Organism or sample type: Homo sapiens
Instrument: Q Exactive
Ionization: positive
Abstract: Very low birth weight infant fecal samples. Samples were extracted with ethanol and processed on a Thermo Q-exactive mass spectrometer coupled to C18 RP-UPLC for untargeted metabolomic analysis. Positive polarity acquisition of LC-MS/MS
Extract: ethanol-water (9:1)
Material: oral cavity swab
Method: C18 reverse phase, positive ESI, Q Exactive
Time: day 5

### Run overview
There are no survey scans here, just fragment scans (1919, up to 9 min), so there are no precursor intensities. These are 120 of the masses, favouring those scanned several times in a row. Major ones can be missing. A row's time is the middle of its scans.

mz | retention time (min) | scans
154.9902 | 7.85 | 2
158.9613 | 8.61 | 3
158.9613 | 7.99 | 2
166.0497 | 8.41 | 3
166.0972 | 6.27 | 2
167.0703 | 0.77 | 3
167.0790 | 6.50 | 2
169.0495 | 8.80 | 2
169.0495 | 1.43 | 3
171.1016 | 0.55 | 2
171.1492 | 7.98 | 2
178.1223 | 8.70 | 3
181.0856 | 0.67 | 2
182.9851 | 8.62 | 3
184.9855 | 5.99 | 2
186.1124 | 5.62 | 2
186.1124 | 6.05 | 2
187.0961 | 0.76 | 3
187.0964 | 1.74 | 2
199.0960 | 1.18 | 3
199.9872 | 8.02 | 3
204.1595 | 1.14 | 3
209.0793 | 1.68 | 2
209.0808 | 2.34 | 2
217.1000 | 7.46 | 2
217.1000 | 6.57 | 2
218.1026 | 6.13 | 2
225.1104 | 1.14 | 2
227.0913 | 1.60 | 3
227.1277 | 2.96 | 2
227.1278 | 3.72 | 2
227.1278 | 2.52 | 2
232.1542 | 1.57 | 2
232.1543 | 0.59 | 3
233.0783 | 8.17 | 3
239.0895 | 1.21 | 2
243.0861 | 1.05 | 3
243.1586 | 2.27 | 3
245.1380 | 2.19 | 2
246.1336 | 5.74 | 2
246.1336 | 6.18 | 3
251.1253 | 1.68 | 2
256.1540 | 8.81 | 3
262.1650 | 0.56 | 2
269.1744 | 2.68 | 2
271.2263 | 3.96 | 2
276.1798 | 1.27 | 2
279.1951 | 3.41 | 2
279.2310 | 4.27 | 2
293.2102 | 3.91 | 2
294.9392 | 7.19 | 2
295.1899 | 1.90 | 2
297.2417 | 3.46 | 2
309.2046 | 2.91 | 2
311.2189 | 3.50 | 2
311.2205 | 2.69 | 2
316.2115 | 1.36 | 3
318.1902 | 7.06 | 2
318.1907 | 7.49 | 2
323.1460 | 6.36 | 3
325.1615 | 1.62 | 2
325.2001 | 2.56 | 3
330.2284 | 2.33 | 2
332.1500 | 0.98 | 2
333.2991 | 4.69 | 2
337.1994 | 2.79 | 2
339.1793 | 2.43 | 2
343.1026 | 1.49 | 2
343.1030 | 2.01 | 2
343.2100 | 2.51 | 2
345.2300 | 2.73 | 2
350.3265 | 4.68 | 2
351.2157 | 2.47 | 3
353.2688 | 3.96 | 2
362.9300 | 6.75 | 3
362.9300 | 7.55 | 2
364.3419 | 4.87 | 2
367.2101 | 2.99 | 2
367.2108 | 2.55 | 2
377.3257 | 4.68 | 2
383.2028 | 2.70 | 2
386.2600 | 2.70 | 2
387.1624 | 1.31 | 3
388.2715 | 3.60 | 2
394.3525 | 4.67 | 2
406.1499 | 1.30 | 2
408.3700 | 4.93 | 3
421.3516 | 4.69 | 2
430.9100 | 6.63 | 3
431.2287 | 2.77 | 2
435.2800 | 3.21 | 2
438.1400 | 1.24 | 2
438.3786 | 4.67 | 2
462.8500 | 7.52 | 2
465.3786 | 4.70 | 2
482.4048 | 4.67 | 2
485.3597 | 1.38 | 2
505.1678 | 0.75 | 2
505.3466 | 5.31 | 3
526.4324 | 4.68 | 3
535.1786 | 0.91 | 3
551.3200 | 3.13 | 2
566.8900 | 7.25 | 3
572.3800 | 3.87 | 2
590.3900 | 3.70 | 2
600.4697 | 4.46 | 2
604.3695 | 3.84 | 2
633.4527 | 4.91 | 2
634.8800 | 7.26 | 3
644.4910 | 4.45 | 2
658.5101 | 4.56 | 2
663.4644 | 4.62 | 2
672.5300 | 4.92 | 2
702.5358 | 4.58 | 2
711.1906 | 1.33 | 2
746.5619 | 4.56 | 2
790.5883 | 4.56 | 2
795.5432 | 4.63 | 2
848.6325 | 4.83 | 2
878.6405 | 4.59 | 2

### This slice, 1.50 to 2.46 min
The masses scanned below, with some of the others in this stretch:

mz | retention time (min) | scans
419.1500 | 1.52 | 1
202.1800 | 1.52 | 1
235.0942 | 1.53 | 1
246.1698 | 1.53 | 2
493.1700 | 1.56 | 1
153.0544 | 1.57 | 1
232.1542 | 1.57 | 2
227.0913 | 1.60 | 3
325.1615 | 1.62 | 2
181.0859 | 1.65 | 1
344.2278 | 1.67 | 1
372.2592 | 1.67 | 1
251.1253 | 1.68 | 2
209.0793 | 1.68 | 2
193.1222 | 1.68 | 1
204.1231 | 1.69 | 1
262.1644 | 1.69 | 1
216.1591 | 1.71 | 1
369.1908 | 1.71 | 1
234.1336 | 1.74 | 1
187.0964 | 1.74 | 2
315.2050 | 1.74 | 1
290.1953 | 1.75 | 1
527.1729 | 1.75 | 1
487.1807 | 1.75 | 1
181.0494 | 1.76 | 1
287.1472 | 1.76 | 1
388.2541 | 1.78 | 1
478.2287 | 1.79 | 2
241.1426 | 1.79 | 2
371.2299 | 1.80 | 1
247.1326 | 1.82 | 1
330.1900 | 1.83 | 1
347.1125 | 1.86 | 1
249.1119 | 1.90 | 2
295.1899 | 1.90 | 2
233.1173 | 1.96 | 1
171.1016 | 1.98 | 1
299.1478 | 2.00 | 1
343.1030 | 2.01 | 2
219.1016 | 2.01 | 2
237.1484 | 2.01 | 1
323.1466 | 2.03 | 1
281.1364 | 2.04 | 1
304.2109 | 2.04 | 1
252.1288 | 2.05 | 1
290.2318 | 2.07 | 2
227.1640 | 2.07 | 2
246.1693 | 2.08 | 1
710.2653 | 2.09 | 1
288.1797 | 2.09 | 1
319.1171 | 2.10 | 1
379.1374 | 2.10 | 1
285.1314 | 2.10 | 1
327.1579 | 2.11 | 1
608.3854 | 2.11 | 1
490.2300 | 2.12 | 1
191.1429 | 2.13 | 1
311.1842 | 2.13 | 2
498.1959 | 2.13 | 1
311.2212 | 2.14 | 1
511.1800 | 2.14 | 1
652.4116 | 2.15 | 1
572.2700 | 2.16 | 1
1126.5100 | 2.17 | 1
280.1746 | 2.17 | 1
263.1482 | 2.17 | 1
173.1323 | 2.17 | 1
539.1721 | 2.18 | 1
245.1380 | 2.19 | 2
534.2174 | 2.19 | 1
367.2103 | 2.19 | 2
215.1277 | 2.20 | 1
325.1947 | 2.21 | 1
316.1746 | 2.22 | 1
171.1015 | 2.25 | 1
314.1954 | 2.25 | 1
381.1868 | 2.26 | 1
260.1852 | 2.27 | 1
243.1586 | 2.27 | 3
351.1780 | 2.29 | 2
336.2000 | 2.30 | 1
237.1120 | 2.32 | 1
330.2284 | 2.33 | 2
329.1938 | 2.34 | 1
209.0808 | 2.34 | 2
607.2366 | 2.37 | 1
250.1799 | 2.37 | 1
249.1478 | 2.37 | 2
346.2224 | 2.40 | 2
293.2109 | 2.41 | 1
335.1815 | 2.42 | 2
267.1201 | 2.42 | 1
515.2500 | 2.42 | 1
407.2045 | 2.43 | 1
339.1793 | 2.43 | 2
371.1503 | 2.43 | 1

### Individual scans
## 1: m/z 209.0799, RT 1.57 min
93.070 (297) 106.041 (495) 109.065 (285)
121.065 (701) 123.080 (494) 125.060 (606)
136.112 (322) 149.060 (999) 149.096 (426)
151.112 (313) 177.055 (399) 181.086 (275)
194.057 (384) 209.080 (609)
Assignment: Composition C11H13O4+; not identified further.
Annotated peaks: 209.080 = C11H13O4+ (precursor); 194.057 = C10H10O4+•; 181.086 = C10H13O3+ loss of CO; 177.055 = C10H9O3+ loss of CH4O; 149.060 = C9H9O2+ loss of C2H4O2; 125.060 = C7H9O2+ loss of C4H4O2; 121.065 = C8H9O+ loss of C3H4O3; 109.065 = C7H9O+; 106.041 = C7H6O+•; 93.070 = C7H9+

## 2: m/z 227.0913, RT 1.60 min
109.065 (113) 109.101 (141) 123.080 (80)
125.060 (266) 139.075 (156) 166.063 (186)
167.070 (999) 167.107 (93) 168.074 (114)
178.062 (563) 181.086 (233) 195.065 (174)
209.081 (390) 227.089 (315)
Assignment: Composition C11H15O5+; not identified further.
Annotated peaks: 227.089 = C11H15O5+ (precursor); 209.081 = C11H13O4+ loss of H2O; 195.065 = C10H11O4+ loss of CH4O; 181.086 = C10H13O3+ loss of CH2O2; 178.062 = C10H10O3+•; 167.070 = C9H11O3+ loss of C2H4O2; 166.063 = C9H10O3+•; 139.075 = C8H11O2+ loss of C3H4O3; 125.060 = C7H9O2+; 109.101 = C8H13+; 109.065 = C7H9O+

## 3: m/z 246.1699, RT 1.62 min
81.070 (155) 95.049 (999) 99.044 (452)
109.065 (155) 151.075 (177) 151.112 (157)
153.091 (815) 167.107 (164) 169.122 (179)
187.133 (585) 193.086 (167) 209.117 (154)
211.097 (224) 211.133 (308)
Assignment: C12H24NO4+; most likely C12H20O4 as [M+NH4]+. No structure assigned.
Annotated peaks: 211.133 = C12H19O3+ loss of H2O + NH3; 187.133 = C10H19O3+ loss of C2H5NO; 169.122 = C10H17O2+ loss of C2H7NO2; 167.107 = C10H15O2+; 153.091 = C9H13O2+; 151.112 = C10H15O+; 151.075 = C9H11O2+; 109.065 = C7H9O+; 99.044 = C5H7O2+; 95.049 = C6H7O+; 81.070 = C6H9+

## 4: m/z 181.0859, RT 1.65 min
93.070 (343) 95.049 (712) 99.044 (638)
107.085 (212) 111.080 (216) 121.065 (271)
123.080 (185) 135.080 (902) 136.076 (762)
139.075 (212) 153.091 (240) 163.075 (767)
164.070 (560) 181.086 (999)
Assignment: Composition C10H13O3+; not identified further.
Annotated peaks: 181.086 = C10H13O3+ (precursor); 163.075 = C10H11O2+ loss of H2O; 153.091 = C9H13O2+ loss of CO; 139.075 = C8H11O2+ loss of C2H2O; 121.065 = C8H9O+ loss of C2H4O2; 111.080 = C7H11O+ loss of C3H2O2; 107.085 = C8H11+ loss of C2H2O3; 99.044 = C5H7O2+ loss of C5H6O; 95.049 = C6H7O+ loss of C4H6O2; 93.070 = C7H9+ loss of C3H4O3

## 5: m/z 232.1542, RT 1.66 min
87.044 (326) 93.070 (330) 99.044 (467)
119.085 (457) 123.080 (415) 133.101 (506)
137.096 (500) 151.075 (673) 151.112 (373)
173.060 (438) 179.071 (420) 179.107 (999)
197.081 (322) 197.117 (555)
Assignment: C11H22NO4+; most likely C11H18O4 as [M+NH4]+. No structure assigned.
Annotated peaks: 197.117 = C11H17O3+ loss of H2O + NH3; 179.107 = C11H15O2+ loss of 2 H2O + NH3; 151.112 = C10H15O+; 151.075 = C9H11O2+; 137.096 = C9H13O+; 133.101 = C10H13+; 119.085 = C9H11+; 99.044 = C5H7O2+; 93.070 = C7H9+; 87.044 = C4H7O2+

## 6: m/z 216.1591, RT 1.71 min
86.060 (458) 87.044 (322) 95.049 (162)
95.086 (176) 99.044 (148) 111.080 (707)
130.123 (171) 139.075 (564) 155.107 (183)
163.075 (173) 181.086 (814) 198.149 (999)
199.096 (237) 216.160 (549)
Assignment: C11H22NO3+; most likely C11H21NO3 as [M+H]+. No structure assigned.
Annotated peaks: 216.160 = C11H22NO3+ (precursor); 198.149 = C11H20NO2+ loss of H2O; 155.107 = C9H15O2+ loss of C2H7NO; 139.075 = C8H11O2+; 130.123 = C7H16NO+ loss of C4H6O2; 111.080 = C7H11O+; 99.044 = C5H7O2+; 95.086 = C7H11+; 95.049 = C6H7O+; 87.044 = C4H7O2+; 86.060 = C4H8NO+

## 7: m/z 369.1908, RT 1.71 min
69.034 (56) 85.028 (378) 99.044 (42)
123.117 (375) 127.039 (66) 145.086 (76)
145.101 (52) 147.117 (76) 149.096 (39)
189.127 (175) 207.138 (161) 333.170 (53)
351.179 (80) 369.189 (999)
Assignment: Composition C19H29O7+; not identified further.
Annotated peaks: 369.189 = C19H29O7+ (precursor); 351.179 = C19H27O6+ loss of H2O; 333.170 = C19H25O5+ loss of 2 H2O; 207.138 = C13H19O2+; 189.127 = C13H17O+; 147.117 = C11H15+; 145.101 = C11H13+; 145.086 = C7H13O3+; 127.039 = C6H7O3+; 123.117 = C9H15+; 99.044 = C5H7O2+; 85.028 = C4H5O2+; 69.034 = C4H5O+

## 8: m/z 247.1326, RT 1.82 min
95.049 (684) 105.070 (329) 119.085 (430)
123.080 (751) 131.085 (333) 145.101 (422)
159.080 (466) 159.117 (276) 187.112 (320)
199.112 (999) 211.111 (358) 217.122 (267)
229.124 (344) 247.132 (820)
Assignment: Composition C15H19O3+; not identified further.
Annotated peaks: 247.132 = C15H19O3+ (precursor); 229.124 = C15H17O2+ loss of H2O; 217.122 = C14H17O2+ loss of CH2O; 211.111 = C15H15O+ loss of 2 H2O; 199.112 = C14H15O+ loss of CH4O2; 187.112 = C13H15O+ loss of C2H4O2; 159.117 = C12H15+ loss of C3H4O3; 159.080 = C11H11O+ loss of C4H8O2; 145.101 = C11H13+; 131.085 = C10H11+; 119.085 = C9H11+; 105.070 = C8H9+; 95.049 = C6H7O+

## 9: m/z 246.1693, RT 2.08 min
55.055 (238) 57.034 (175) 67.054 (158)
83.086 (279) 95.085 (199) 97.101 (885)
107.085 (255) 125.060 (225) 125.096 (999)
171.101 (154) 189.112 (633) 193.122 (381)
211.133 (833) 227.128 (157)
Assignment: C12H24NO4+; most likely C12H20O4 as [M+NH4]+. No structure assigned.
Candidates for C12H20O4 [M+NH4]+, with the chance of each: 2-methyl-1,4-dioxacyclotridecane-5,13-dione, CC1COC(=O)CCCCCCCC(=O)O1, p=0.20; 1,5-dioxacyclotetradecane-6,14-dione, O=C1CCCCCCCC(=O)OCCCO1, p=0.10; not listed, p=0.70
Annotated peaks: 211.133 = C12H19O3+ loss of H2O + NH3; 193.122 = C12H17O2+ loss of 2 H2O + NH3; 189.112 = C9H17O4+ loss of C3H7N; 171.101 = C9H15O3+ loss of C3H9NO; 125.060 = C7H9O2+; 107.085 = C8H11+; 97.101 = C7H13+; 95.085 = C7H11+; 83.086 = C6H11+; 67.054 = C5H7+; 57.034 = C3H5O+; 55.055 = C4H7+

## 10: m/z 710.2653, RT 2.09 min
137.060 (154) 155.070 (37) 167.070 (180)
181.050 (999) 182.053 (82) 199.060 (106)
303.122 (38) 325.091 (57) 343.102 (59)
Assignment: C33H44NO16+; most likely C33H40O16 as [M+NH4]+. No structure assigned. Class: Tannins.
Annotated peaks: 343.102 = C15H19O9+; 325.091 = C15H17O8+; 199.060 = C9H11O5+; 181.050 = C9H9O4+; 167.070 = C9H11O3+; 137.060 = C8H9O2+

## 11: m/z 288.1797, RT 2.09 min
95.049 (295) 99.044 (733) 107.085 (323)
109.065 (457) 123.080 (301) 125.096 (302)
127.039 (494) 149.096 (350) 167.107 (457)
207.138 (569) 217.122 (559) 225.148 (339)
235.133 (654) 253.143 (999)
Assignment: C14H26NO5+; most likely C14H22O5 as [M+NH4]+. No structure assigned.
Annotated peaks: 253.143 = C14H21O4+ loss of H2O + NH3; 235.133 = C14H19O3+ loss of 2 H2O + NH3; 225.148 = C13H21O3+ loss of CH5NO2; 217.122 = C14H17O2+; 207.138 = C13H19O2+; 167.107 = C10H15O2+; 127.039 = C6H7O3+; 109.065 = C7H9O+; 107.085 = C8H11+; 99.044 = C5H7O2+; 95.049 = C6H7O+

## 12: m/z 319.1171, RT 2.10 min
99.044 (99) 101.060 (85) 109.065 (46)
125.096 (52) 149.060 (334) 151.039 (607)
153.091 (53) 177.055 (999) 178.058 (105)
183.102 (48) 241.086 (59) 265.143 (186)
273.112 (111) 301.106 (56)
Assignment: C17H19O6+; most likely C17H18O6 as [M+H]+. No structure assigned.
Candidates for C17H18O6 [M+H]+, with the chance of each: COc1cc(C(=O)C(CO)c2ccc(O)c(OC)c2)ccc1O, p=0.41; Erone, COc1cc(C(=O)C(CO)Oc2ccccc2OC)ccc1O, p=0.18; COc1ccc(C(=O)C(O)Cc2ccc(O)c(OC)c2)c(O)c1, p=0.07; COc1ccc(O)c(C(=O)C(CO)c2ccc(OC)c(O)c2)c1, p=0.04; not listed, p=0.30
Annotated peaks: 301.106 = C17H17O5+ loss of H2O; 273.112 = C16H17O4+ loss of CH2O2; 241.086 = C15H13O3+ loss of C2H6O3; 183.102 = C10H15O3+; 177.055 = C10H9O3+; 153.091 = C9H13O2+; 151.039 = C8H7O3+; 149.060 = C9H9O2+; 109.065 = C7H9O+; 101.060 = C5H9O2+; 99.044 = C5H7O2+

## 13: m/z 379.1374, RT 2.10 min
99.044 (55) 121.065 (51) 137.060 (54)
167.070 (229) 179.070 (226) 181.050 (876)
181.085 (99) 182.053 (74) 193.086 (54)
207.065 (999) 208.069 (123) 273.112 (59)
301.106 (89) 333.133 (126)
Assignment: C19H23O8+; most likely C19H22O8 as [M+H]+. No structure assigned.
Candidates for C19H22O8 [M+H]+, with the chance of each: COc1cc(C(=O)C(CO)c2cc(OC)c(O)c(OC)c2)cc(OC)c1O, p=0.18; COc1cc(C(=O)C(CO)Oc2c(OC)cccc2OC)cc(OC)c1O, p=0.07; not listed, p=0.75
Annotated peaks: 333.133 = C18H21O6+ loss of CH2O2; 301.106 = C17H17O5+ loss of C2H6O3; 273.112 = C16H17O4+; 207.065 = C11H11O4+; 193.086 = C11H13O3+; 181.050 = C9H9O4+; 179.070 = C10H11O3+; 167.070 = C9H11O3+; 137.060 = C8H9O2+; 121.065 = C8H9O+; 99.044 = C5H7O2+

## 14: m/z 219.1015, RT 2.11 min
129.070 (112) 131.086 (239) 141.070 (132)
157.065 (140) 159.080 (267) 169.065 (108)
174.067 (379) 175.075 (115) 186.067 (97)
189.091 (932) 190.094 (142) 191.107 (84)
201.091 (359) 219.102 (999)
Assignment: Composition C13H15O3+; not identified further.
Annotated peaks: 219.102 = C13H15O3+ (precursor); 201.091 = C13H13O2+ loss of H2O; 191.107 = C12H15O2+ loss of CO; 189.091 = C12H13O2+ loss of CH2O; 186.067 = C12H10O2+•; 175.075 = C11H11O2+ loss of C2H4O; 174.067 = C11H10O2+•; 169.065 = C12H9O+; 159.080 = C11H11O+ loss of C2H4O2; 157.065 = C11H9O+ loss of C2H6O2; 141.070 = C11H9+ loss of C2H6O3; 131.086 = C10H11+ loss of C3H4O3; 129.070 = C10H9+ loss of C3H6O3

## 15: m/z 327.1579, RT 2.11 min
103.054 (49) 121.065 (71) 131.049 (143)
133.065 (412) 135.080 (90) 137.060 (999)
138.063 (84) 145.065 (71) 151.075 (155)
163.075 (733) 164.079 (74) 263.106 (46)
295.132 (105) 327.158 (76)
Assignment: Composition C20H23O4+; not identified further.
Annotated peaks: 327.158 = C20H23O4+ (precursor); 295.132 = C19H19O3+ loss of CH4O; 263.106 = C18H15O2+; 163.075 = C10H11O2+; 151.075 = C9H11O2+; 145.065 = C10H9O+; 137.060 = C8H9O2+; 133.065 = C9H9O+; 131.049 = C9H7O+; 121.065 = C8H9O+; 103.054 = C8H7+

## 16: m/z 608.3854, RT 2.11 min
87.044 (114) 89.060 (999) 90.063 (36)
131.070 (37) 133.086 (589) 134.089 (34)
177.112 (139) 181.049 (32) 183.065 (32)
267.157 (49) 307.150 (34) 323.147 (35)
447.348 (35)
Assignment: C26H54O14, [M+NH4]+: HO-PEG13-OH or an isomer (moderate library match). OCCOCCOCCOCCOCCOCCOCCOCCOCCOCCOCCOCCOCCO.
Annotated peaks: 177.112 = C8H17O4+; 133.086 = C6H13O3+; 89.060 = C4H9O2+; 87.044 = C4H7O2+

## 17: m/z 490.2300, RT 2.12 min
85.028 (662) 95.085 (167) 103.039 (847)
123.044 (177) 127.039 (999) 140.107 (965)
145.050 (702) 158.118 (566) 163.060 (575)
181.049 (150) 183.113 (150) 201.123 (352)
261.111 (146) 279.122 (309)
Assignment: Composition C22H36NO11+; not identified further.
Annotated peaks: 279.122 = C15H19O5+; 261.111 = C15H17O4+; 181.049 = C9H9O4+; 163.060 = C6H11O5+; 158.118 = C8H16NO2+; 145.050 = C6H9O4+; 127.039 = C6H7O3+; 123.044 = C7H7O2+; 103.039 = C4H7O3+; 95.085 = C7H11+; 85.028 = C4H5O2+

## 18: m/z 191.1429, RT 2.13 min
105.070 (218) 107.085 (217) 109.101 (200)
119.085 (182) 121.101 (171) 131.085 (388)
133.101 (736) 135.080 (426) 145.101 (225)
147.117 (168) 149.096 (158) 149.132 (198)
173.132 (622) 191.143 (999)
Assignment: Composition C13H19O+; not identified further.
Annotated peaks: 191.143 = C13H19O+ (precursor); 173.132 = C13H17+ loss of H2O; 149.132 = C11H17+ loss of C2H2O; 147.117 = C11H15+ loss of C2H4O; 145.101 = C11H13+ loss of C2H6O; 133.101 = C10H13+ loss of C3H6O; 131.085 = C10H11+ loss of C3H8O; 119.085 = C9H11+ loss of C4H8O; 109.101 = C8H13+ loss of C5H6O; 107.085 = C8H11+ loss of C5H8O; 105.070 = C8H9+ loss of C5H10O

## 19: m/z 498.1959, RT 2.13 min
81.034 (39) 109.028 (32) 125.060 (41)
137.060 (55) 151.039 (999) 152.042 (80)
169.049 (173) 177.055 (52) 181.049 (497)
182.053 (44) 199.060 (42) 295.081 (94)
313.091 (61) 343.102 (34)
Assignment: C23H32NO11+; most likely C23H28O11 as [M+NH4]+. No structure assigned. Class: Tannins.
Annotated peaks: 313.091 = C14H17O8+; 295.081 = C14H15O7+; 199.060 = C9H11O5+; 181.049 = C9H9O4+; 177.055 = C10H9O3+; 169.049 = C8H9O4+; 151.039 = C8H7O3+; 137.060 = C8H9O2+; 125.060 = C7H9O2+

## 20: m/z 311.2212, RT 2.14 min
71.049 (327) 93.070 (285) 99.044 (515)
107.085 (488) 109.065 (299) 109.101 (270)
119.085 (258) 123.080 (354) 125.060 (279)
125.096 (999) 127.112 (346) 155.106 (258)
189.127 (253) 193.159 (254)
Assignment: Composition C18H31O4+; not identified further.
Annotated peaks: 193.159 = C13H21O+; 155.106 = C9H15O2+; 127.112 = C8H15O+; 125.060 = C7H9O2+; 119.085 = C9H11+; 109.101 = C8H13+; 109.065 = C7H9O+; 107.085 = C8H11+; 99.044 = C5H7O2+; 93.070 = C7H9+; 71.049 = C4H7O+

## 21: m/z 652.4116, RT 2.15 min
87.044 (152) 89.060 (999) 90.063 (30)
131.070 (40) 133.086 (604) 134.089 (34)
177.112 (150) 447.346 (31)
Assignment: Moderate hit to HO-PEG14-OH, OCCOCCOCCOCCOCCOCCOCCOCCOCCOCCOCCOCCOCCOCCO; C28H58O15 as [M+NH4]+. The formula is firmer than the structure.
Annotated peaks: 177.112 = C8H17O4+; 133.086 = C6H13O3+; 131.070 = C6H11O3+; 89.060 = C4H9O2+; 87.044 = C4H7O2+

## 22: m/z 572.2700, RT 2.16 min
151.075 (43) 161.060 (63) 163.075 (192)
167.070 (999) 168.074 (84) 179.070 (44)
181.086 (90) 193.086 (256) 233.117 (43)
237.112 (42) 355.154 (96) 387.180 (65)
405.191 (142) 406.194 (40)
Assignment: [M+NH4]+ of C27H38O12; a weak lead is Ssioriside, COc1cc(CC(CO)C(COC2OCC(O)C(O)C2O)Cc2cc(OC)c(O)c(OC)c2)cc(OC)c1O or something close to it. Class: Lignan glycosides.
Annotated peaks: 405.191 = C22H29O7+; 237.112 = C13H17O4+; 233.117 = C14H17O3+; 193.086 = C11H13O3+; 181.086 = C10H13O3+; 179.070 = C10H11O3+; 167.070 = C9H11O3+; 163.075 = C10H11O2+; 161.060 = C10H9O2+; 151.075 = C9H11O2+

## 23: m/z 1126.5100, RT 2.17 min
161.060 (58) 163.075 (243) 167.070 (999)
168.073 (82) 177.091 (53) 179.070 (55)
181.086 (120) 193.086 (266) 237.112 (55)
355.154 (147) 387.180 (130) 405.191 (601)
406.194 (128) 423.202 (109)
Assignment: Comes out with scan 22, and the two masses fit one molecule, C27H38O12, as [M+NH4]+ there and [2M+NH4]+ here. That would make the ion C54H80NO24+.
Annotated peaks: 423.202 = C22H31O8+; 405.191 = C22H29O7+; 387.180 = C22H27O6+; 355.154 = C21H23O5+; 237.112 = C13H17O4+; 193.086 = C11H13O3+; 181.086 = C10H13O3+; 179.070 = C10H11O3+; 177.091 = C11H13O2+; 167.070 = C9H11O3+; 163.075 = C10H11O2+; 161.060 = C10H9O2+

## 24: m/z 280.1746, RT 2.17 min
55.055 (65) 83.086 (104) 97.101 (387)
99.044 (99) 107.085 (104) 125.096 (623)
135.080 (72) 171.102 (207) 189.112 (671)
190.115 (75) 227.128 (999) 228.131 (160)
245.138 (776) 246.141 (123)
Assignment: C12H26NO6+; most likely C12H22O6 as [M+NH4]+. No structure assigned.
Annotated peaks: 245.138 = C12H21O5+ loss of H2O + NH3; 227.128 = C12H19O4+ loss of 2 H2O + NH3; 189.112 = C9H17O4+ loss of C3H9NO2; 171.102 = C9H15O3+; 107.085 = C8H11+; 99.044 = C5H7O2+; 97.101 = C7H13+; 83.086 = C6H11+; 55.055 = C4H7+

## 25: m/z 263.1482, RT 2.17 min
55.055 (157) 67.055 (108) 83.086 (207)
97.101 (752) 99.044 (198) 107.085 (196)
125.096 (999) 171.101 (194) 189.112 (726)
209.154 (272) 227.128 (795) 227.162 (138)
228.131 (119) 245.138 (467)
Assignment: Elutes with scan 24, and together they fit one molecule, C12H22O6, as [M+NH4]+ there and [M+H]+ here. Level 3: C12H22O6 | [M+H]+ | MG 9:1;O2 or isomer.
Annotated peaks: 245.138 = C12H21O5+ loss of H2O; 227.128 = C12H19O4+ loss of 2 H2O; 189.112 = C9H17O4+ loss of C3H6O2; 171.101 = C9H15O3+ loss of C3H8O3; 107.085 = C8H11+; 97.101 = C7H13+; 83.086 = C6H11+; 67.055 = C5H7+; 55.055 = C4H7+

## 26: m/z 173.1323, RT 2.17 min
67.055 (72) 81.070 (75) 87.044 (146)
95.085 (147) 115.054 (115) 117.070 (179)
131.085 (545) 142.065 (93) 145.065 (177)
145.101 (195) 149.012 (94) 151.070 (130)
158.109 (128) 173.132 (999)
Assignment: Composition C13H17+; not identified further.
Annotated peaks: 173.132 = C13H17+ (precursor); 158.109 = C12H14+•; 145.101 = C11H13+ loss of C2H4; 131.085 = C10H11+ loss of C3H6; 117.070 = C9H9+ loss of C4H8; 115.054 = C9H7+ loss of C4H10; 95.085 = C7H11+ loss of C6H6; 81.070 = C6H9+ loss of C7H8; 67.055 = C5H7+

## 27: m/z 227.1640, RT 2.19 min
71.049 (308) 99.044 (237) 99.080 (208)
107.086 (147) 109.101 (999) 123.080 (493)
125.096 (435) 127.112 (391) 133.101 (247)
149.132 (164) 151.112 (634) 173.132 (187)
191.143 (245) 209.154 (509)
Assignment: Composition C13H23O3+; not identified further.
Annotated peaks: 209.154 = C13H21O2+ loss of H2O; 191.143 = C13H19O+ loss of 2 H2O; 173.132 = C13H17+ loss of 3 H2O; 151.112 = C10H15O+ loss of C3H8O2; 149.132 = C11H17+ loss of C2H6O3; 133.101 = C10H13+; 127.112 = C8H15O+; 109.101 = C8H13+; 107.086 = C8H11+; 99.080 = C6H11O+; 99.044 = C5H7O2+; 71.049 = C4H7O+

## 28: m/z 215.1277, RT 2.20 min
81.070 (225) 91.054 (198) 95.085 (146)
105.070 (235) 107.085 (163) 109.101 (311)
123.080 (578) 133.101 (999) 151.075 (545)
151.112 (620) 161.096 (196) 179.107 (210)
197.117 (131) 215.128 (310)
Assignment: C11H19O4+; most likely C11H18O4 as [M+H]+. No structure assigned.
Annotated peaks: 215.128 = C11H19O4+ (precursor); 197.117 = C11H17O3+ loss of H2O; 179.107 = C11H15O2+ loss of 2 H2O; 161.096 = C11H13O+ loss of 3 H2O; 151.112 = C10H15O+ loss of CH2O2 + H2O; 151.075 = C9H11O2+; 133.101 = C10H13+; 109.101 = C8H13+; 107.085 = C8H11+; 105.070 = C8H9+; 95.085 = C7H11+; 91.054 = C7H7+; 81.070 = C6H9+

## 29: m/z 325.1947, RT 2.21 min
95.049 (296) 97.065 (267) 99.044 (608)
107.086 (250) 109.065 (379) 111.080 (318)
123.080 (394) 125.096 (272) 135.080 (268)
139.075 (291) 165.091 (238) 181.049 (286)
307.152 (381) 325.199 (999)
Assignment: By mass alone: 107.086 C8H11+. No confident formula. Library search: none.

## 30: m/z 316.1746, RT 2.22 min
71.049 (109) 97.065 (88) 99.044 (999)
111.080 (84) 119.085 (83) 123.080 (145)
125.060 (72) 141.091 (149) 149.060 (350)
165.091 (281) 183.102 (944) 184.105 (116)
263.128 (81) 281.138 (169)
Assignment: C15H26NO6+; most likely C15H22O6 as [M+NH4]+. No structure assigned.
Annotated peaks: 281.138 = C15H21O5+ loss of H2O + NH3; 263.128 = C15H19O4+ loss of 2 H2O + NH3; 183.102 = C10H15O3+; 165.091 = C10H13O2+; 149.060 = C9H9O2+; 141.091 = C8H13O2+; 125.060 = C7H9O2+; 119.085 = C9H11+; 111.080 = C7H11O+; 99.044 = C5H7O2+; 97.065 = C6H9O+; 71.049 = C4H7O+

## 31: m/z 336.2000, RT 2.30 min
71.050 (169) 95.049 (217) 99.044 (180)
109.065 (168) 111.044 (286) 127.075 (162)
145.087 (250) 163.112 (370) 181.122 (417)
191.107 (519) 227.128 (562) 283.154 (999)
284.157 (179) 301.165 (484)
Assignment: C15H30NO7+; most likely C15H26O7 as [M+NH4]+. No structure assigned.
Annotated peaks: 301.165 = C15H25O6+ loss of H2O + NH3; 283.154 = C15H23O5+ loss of 2 H2O + NH3; 227.128 = C12H19O4+; 191.107 = C12H15O2+; 181.122 = C11H17O2+; 163.112 = C11H15O+; 145.087 = C7H13O3+; 127.075 = C7H11O2+; 111.044 = C6H7O2+; 109.065 = C7H9O+; 99.044 = C5H7O2+; 95.049 = C6H7O+

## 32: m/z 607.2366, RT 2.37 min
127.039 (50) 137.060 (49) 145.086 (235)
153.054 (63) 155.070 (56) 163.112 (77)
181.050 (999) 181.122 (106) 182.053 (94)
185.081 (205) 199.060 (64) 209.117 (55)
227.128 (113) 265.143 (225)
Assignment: C30H39O13+; most likely C30H38O13 as [M+H]+. No structure assigned.
Annotated peaks: 265.143 = C15H21O4+; 227.128 = C12H19O4+; 209.117 = C12H17O3+; 199.060 = C9H11O5+; 185.081 = C9H13O4+; 181.122 = C11H17O2+; 181.050 = C9H9O4+; 163.112 = C11H15O+; 155.070 = C8H11O3+; 153.054 = C8H9O3+; 145.086 = C7H13O3+; 137.060 = C8H9O2+; 127.039 = C6H7O3+

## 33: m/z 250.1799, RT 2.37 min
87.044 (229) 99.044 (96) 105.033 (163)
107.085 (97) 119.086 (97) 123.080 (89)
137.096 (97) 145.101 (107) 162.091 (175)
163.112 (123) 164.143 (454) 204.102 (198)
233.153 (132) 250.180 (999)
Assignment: Composition C15H24NO2+; not identified further.
Annotated peaks: 250.180 = C15H24NO2+ (precursor); 233.153 = C15H21O2+ loss of NH3; 164.143 = C11H18N+ loss of C4H6O2; 163.112 = C11H15O+ loss of C4H9NO; 162.091 = C10H12NO+ loss of C5H12O; 145.101 = C11H13+; 137.096 = C9H13O+; 119.086 = C9H11+; 107.085 = C8H11+; 105.033 = C7H5O+; 99.044 = C5H7O2+; 87.044 = C4H7O2+

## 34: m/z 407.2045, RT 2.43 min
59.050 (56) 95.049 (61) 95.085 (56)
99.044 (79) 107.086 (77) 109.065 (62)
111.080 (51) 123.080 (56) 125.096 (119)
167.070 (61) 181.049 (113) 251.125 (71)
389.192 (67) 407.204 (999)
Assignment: C20H32NaO7+; most likely C20H32O7 as [M+Na]+. No structure assigned.
Annotated peaks: 407.204 = C20H32NaO7+ (precursor); 389.192 = C20H30NaO6+ loss of H2O; 251.125 = C12H20NaO4+; 181.049 = C9H9O4+; 167.070 = C9H11O3+; 111.080 = C7H11O+; 109.065 = C7H9O+; 107.086 = C8H11+; 99.044 = C5H7O2+; 95.085 = C7H11+; 95.049 = C6H7O+; 59.050 = C3H7O+

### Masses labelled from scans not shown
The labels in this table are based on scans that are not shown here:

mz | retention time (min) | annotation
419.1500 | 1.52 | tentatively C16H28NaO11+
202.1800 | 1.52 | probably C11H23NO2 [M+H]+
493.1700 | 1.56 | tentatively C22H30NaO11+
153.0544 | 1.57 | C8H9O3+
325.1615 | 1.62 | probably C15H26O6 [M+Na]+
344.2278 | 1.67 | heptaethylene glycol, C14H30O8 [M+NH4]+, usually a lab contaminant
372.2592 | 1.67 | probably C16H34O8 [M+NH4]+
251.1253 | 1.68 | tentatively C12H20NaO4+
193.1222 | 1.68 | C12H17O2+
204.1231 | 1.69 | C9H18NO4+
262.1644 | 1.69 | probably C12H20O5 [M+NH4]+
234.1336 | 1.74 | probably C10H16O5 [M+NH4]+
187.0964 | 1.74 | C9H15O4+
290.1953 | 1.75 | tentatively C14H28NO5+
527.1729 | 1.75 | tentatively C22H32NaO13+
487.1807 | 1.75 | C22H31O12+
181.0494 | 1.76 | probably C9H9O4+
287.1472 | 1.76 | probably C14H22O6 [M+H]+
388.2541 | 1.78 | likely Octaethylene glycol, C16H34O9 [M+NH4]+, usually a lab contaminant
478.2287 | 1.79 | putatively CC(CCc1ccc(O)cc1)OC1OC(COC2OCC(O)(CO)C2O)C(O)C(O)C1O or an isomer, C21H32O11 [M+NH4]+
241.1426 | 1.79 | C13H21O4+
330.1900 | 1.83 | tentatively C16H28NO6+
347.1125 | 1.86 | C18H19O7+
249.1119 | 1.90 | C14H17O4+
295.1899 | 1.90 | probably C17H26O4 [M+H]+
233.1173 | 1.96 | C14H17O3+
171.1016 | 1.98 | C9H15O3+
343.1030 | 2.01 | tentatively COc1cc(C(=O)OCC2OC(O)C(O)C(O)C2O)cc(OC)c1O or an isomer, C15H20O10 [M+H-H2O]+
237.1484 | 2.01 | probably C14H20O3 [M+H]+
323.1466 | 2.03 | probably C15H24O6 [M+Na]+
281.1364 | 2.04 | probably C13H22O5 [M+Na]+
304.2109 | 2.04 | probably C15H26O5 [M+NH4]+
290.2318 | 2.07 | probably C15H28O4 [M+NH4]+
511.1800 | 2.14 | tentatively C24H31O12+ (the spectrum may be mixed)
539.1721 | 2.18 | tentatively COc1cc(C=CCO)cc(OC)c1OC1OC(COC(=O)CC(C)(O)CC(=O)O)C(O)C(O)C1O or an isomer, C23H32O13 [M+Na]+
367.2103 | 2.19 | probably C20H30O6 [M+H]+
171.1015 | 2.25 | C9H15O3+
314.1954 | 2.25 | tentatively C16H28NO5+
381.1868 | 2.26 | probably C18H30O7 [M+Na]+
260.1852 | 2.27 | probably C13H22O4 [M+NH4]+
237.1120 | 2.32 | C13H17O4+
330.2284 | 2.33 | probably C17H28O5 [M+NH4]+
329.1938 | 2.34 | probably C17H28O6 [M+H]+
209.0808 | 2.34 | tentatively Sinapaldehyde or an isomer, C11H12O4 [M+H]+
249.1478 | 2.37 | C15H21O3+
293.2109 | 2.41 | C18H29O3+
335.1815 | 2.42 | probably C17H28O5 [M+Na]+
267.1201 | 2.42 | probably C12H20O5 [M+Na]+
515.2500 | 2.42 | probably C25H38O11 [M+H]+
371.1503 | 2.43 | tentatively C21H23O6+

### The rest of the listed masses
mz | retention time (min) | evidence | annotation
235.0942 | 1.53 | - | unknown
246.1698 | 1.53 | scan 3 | probably C12H20O4 [M+NH4]+
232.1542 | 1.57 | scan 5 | probably C11H18O4 [M+NH4]+
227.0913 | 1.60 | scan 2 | C11H15O5+
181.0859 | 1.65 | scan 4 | C10H13O3+
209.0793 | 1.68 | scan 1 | C11H13O4+
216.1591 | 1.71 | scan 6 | probably C11H21NO3 [M+H]+
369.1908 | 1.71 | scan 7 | C19H29O7+
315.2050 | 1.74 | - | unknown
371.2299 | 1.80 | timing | probably [M+H]+ of the molecule that gives 388.2541 (likely Octaethylene glycol), usually a lab contaminant
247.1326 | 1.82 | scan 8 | C15H19O3+
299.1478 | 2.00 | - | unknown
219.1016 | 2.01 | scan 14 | C13H15O3+
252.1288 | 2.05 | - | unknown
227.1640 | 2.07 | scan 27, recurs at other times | C13H23O3+ (perhaps background, or a peak's tail)
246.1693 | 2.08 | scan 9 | probably C12H20O4 [M+NH4]+
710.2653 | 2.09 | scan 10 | probably C33H40O16 [M+NH4]+
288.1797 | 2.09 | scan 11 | probably C14H22O5 [M+NH4]+
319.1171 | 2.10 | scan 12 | probably C17H18O6 [M+H]+
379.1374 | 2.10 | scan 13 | probably C19H22O8 [M+H]+
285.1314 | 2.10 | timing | probably [M+Na]+ of the molecule that gives 263.1482 (tentatively MG 9:1;O2 or an isomer)
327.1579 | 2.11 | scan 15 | C20H23O4+
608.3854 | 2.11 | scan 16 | tentatively HO-PEG13-OH or an isomer, C26H54O14 [M+NH4]+, usually a lab contaminant
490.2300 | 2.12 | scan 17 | C22H36NO11+
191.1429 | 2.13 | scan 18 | C13H19O+
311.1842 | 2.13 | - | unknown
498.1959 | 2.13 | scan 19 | probably C23H28O11 [M+NH4]+
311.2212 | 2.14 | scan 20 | C18H31O4+
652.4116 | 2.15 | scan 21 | tentatively HO-PEG14-OH or an isomer, C28H58O15 [M+NH4]+, usually a lab contaminant
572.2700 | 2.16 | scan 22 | tentatively Ssioriside or an isomer, C27H38O12 [M+NH4]+
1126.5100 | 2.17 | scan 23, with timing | probably [2M+NH4]+ of the molecule that gives 572.2700 (tentatively Ssioriside or an isomer)
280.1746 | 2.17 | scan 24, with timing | probably [M+NH4]+ of the molecule that gives 263.1482 (tentatively MG 9:1;O2 or an isomer)
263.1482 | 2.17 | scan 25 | tentatively MG 9:1;O2 or an isomer, C12H22O6 [M+H]+
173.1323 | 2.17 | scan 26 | C13H17+
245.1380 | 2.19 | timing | probably [M+H-H2O]+ of the molecule that gives 263.1482 (tentatively MG 9:1;O2 or an isomer)
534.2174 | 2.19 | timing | probably [M+NH4]+ of the molecule that gives 539.1721 (C23H32O13)
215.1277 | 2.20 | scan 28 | probably C11H18O4 [M+H]+
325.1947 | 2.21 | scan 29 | unknown
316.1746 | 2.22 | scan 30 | probably C15H22O6 [M+NH4]+
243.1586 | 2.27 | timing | probably [M+H]+ of the molecule that gives 260.1852 (C13H22O4)
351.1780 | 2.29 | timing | probably [M+Na]+ of the molecule that gives 329.1938 (C17H28O6)
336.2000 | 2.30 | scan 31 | probably C15H26O7 [M+NH4]+
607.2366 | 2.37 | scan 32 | probably C30H38O13 [M+H]+
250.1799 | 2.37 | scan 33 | C15H24NO2+
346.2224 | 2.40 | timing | probably [M+NH4]+ of the molecule that gives 329.1938 (C17H28O6)
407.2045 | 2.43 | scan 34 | probably C20H32O7 [M+Na]+
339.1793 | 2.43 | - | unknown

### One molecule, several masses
- At 1.78 min, 2 masses probably come from one molecule, likely Octaethylene glycol (C16H34O9), usually a lab contaminant: 388.2541 [M+NH4]+ and 371.2299 [M+H]+.
- At 2.16 min, 2 masses probably come from one molecule, tentatively Ssioriside or an isomer (C27H38O12): 572.2700 [M+NH4]+ and 1126.5100 [2M+NH4]+.
- At 2.17 min, 4 masses probably come from one molecule, tentatively MG 9:1;O2 or an isomer (C12H22O6): 263.1482 [M+H]+, 285.1314 [M+Na]+, 280.1746 [M+NH4]+ and 245.1380 [M+H-H2O]+.
- At 2.18 min, 2 masses probably come from one molecule, tentatively COc1cc(C=CCO)cc(OC)c1OC1OC(COC(=O)CC(C)(O)CC(=O)O)C(O)C(O)C1O or an isomer (C23H32O13): 539.1721 [M+Na]+ and 534.2174 [M+NH4]+.
- At 2.27 min, 2 masses probably come from one molecule, C13H22O4: 260.1852 [M+NH4]+ and 243.1586 [M+H]+.
- At 2.34 min, 3 masses probably come from one molecule, C17H28O6: 329.1938 [M+H]+, 351.1780 [M+Na]+ and 346.2224 [M+NH4]+.